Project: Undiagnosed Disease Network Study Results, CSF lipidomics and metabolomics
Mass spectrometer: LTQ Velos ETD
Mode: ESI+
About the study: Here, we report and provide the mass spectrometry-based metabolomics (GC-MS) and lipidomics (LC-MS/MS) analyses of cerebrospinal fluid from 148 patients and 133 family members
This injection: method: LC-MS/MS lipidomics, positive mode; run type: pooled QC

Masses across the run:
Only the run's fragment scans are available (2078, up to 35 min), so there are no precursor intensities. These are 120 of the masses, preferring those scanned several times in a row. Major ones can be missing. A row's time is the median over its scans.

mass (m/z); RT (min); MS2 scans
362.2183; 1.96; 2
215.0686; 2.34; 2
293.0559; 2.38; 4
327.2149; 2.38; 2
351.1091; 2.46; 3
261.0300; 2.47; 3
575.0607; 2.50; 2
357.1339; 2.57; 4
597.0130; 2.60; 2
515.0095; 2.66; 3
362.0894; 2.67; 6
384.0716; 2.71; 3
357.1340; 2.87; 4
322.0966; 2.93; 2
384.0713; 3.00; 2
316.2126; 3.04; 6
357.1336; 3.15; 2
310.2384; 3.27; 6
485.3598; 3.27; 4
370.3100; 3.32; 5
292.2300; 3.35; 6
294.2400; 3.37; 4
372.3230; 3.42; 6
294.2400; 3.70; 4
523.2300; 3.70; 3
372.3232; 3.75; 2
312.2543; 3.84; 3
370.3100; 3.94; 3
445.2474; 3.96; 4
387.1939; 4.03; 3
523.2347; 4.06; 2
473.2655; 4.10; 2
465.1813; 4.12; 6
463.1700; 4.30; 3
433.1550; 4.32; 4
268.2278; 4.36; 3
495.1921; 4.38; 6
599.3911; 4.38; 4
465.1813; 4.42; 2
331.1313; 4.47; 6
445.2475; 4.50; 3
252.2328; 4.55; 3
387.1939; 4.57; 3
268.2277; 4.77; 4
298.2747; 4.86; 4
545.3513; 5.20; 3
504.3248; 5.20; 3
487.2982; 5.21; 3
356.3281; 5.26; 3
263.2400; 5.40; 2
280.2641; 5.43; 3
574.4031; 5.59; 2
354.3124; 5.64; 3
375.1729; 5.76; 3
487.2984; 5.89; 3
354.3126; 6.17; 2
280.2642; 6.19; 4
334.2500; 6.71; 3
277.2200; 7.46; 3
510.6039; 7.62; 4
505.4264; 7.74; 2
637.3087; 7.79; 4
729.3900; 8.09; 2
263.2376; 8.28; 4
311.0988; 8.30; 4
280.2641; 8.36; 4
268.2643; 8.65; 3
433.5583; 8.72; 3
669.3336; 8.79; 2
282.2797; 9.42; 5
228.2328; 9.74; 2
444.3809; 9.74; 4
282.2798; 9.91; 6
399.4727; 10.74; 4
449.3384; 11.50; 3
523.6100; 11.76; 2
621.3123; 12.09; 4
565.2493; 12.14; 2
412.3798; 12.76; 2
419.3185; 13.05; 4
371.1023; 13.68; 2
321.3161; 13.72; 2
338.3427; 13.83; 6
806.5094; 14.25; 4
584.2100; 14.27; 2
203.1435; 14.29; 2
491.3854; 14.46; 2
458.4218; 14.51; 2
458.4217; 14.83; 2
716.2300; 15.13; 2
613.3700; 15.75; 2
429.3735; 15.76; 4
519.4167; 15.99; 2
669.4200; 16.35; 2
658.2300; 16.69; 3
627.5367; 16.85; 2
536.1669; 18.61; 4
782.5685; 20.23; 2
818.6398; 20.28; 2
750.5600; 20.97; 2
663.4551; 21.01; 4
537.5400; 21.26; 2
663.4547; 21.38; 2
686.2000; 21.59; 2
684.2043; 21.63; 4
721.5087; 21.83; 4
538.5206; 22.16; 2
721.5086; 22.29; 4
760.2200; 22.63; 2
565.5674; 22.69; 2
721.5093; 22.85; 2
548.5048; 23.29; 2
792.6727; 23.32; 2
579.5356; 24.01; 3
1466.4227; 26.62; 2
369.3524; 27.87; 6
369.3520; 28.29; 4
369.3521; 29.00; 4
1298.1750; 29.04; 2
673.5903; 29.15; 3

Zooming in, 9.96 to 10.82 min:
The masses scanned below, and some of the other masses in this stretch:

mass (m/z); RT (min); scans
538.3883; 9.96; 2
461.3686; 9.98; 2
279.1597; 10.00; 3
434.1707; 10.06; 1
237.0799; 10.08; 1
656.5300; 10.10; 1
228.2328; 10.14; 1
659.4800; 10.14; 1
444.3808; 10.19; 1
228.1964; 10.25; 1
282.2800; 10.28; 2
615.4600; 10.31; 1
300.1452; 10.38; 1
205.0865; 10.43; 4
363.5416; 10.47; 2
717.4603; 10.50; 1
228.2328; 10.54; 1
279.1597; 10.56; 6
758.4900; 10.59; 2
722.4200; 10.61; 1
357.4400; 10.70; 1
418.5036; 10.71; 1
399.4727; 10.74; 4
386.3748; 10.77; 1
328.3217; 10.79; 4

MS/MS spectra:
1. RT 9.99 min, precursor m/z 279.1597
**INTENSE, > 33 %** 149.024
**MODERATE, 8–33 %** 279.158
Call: Tentatively Dibutyl phthalate, CCCCOC(=O)c1ccccc1C(=O)OCCCC or a related isomer (C16H22O4, [M+H]+). Likely class: Benzene and substituted derivatives.
Peak assignments: 149.024 C8H5O3+; 279.158 C16H23O4+ (precursor)

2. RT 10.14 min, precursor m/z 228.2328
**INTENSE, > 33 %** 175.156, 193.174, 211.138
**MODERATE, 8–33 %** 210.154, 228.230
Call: Tentative composition C14H30NO+. This scan alone may not settle the call. Much of the strong signal is not assigned to this ion.

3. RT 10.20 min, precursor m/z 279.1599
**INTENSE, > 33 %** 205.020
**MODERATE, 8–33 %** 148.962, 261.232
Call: The ion is C16H23O4+. This scan alone may not settle the call. Much of the strong signal is not assigned to this ion.

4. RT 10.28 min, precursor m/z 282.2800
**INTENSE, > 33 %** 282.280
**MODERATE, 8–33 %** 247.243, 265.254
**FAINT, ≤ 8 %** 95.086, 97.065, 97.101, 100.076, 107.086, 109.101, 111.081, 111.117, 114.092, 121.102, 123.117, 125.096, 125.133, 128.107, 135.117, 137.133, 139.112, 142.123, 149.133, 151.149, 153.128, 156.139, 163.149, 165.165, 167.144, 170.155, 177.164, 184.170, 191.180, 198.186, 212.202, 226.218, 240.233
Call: A weak lead: FA 18:1 amide, C18H35NO, [M+H]+.
Peak assignments: 95.086 C7H11+; 97.065 C6H9O+; 97.101 C7H13+; 100.076 C5H10NO+; 107.086 C8H11+; 109.101 C8H13+; 111.081 C7H11O+; 111.117 C8H15+; 114.092 C6H12NO+; 121.102 C9H13+; 123.117 C9H15+; 125.096 C8H13O+; 125.133 C9H17+; 128.107 C7H14NO+; 135.117 C10H15+; 137.133 C10H17+; 139.112 C9H15O+; 142.123 C8H16NO+; 149.133 C11H17+; 151.149 C11H19+; 153.128 C10H17O+; 156.139 C9H18NO+; 165.165 C12H21+; 167.144 C11H19O+; 170.155 C10H20NO+; 184.170 C11H22NO+ loss of C7H14; 198.186 C12H24NO+ loss of C6H12; 212.202 C13H26NO+ loss of C5H10; 226.218 C14H28NO+ loss of C4H8; 240.233 C15H30NO+ loss of C3H6; 247.243 C18H31+ loss of H2O + NH3; 265.254 C18H33O+ loss of NH3; 282.280 C18H36NO+ (precursor)

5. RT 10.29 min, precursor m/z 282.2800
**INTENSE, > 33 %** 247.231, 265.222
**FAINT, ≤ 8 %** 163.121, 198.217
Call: Tentative composition C18H36NO+. Much of the strong signal is not assigned to this ion.

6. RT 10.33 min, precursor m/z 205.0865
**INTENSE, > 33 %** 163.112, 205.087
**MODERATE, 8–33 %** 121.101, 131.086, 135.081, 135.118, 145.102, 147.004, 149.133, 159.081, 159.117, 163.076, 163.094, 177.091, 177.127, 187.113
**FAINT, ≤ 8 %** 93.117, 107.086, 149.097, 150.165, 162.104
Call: Tentative composition C12H13O3+. This scan alone may not settle the call.

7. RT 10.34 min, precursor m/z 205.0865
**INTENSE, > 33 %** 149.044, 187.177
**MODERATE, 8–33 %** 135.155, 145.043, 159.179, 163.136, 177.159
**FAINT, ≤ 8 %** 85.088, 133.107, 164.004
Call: Tentative composition C12H13O3+. This scan alone may not settle the call. Much of the strong signal is not assigned to this ion.

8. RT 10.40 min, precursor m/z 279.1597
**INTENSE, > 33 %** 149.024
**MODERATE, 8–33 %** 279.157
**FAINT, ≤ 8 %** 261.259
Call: Tentatively Dibutyl phthalate, CCCCOC(=O)c1ccccc1C(=O)OCCCC or a related isomer (C16H22O4, [M+H]+). Likely class: Benzene and substituted derivatives.
Peak assignments: 149.024 C8H5O3+; 279.157 C16H23O4+ (precursor)

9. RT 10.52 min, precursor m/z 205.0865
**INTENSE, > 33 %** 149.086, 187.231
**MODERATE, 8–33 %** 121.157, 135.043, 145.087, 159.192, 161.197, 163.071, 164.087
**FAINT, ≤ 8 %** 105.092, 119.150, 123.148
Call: Tentative composition C12H13O3+. This scan alone may not settle the call. Much of the strong signal is not assigned to this ion.

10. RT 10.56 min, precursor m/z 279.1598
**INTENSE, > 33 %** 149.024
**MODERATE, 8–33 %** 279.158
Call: Tentatively Dibutyl phthalate, CCCCOC(=O)c1ccccc1C(=O)OCCCC or a related isomer (C16H22O4, [M+H]+). Likely class: Benzene and substituted derivatives.
Peak assignments: 149.024 C8H5O3+; 279.158 C16H23O4+ (precursor)

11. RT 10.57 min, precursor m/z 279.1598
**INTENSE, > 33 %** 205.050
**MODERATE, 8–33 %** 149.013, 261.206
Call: The ion is C16H23O4+. This scan alone may not settle the call. Much of the strong signal is not assigned to this ion.

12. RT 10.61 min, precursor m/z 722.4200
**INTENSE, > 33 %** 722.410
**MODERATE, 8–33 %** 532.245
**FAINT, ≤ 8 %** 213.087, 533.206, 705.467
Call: Tentative composition C42H57N3NaO6+. This scan alone may not settle the call.

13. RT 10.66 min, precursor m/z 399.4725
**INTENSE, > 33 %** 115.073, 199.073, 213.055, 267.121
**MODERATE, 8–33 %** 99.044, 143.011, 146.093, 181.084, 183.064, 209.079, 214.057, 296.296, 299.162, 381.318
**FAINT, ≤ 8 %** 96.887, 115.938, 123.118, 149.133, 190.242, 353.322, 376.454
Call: Small ions: 149.133 C11H17+, 123.118 C9H15+.

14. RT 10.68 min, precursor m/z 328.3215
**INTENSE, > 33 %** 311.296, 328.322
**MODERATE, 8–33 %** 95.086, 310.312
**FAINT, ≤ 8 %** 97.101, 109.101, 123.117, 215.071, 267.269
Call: Likely NAE 18:0, CCCCCCCCCCCCCCCCCC(=O)NCCO or a close isomer (C20H41NO2, [M+H]+).
Peak assignments: 95.086 C7H11+; 97.101 C7H13+; 109.101 C8H13+; 123.117 C9H15+; 267.269 C18H35O+ loss of C2H7NO; 310.312 C20H40NO+ loss of H2O; 311.296 C20H39O2+ loss of NH3; 328.322 C20H42NO2+ (precursor)

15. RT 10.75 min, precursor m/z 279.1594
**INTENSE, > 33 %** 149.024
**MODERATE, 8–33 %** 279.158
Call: Tentatively Dibutyl phthalate, CCCCOC(=O)c1ccccc1C(=O)OCCCC or a related isomer (C16H22O4, [M+H]+).
Peak assignments: 149.024 C8H5O3+; 279.158 C16H23O4+ (precursor)

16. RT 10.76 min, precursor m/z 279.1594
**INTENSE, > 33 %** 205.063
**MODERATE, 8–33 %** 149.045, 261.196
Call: The ion is C16H23O4+. This scan alone may not settle the call. Much of the strong signal is not assigned to this ion.

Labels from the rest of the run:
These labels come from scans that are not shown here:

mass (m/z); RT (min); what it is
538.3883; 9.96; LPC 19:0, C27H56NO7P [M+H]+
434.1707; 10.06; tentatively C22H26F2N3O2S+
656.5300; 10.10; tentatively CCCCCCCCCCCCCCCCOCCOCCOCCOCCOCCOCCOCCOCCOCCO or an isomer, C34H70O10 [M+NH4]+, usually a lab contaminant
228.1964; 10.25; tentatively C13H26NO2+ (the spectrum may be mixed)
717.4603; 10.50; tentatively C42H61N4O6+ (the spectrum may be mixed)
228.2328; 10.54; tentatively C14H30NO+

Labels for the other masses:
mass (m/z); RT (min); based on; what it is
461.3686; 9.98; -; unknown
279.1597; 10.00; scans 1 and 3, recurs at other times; tentatively Dibutyl phthalate or an isomer, C16H22O4 [M+H]+, usually a lab contaminant (perhaps background, or a peak's tail)
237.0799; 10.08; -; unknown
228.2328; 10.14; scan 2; tentatively C14H30NO+ (the spectrum may be mixed)
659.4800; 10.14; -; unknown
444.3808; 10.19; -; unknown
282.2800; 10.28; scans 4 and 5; tentatively FA 18:1 amide, C18H35NO [M+H]+, usually a lab contaminant
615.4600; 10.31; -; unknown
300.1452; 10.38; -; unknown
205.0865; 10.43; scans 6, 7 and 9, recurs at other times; tentatively C12H13O3+ (perhaps background, or a peak's tail)
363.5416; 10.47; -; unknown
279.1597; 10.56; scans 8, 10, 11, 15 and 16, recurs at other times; tentatively Dibutyl phthalate or an isomer, C16H22O4 [M+H]+, usually a lab contaminant (perhaps background, or a peak's tail)
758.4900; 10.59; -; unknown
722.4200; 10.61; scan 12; tentatively C42H57N3NaO6+
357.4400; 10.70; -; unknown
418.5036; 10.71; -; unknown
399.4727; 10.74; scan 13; unknown
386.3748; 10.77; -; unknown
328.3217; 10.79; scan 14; likely NAE 18:0 or an isomer, C20H41NO2 [M+H]+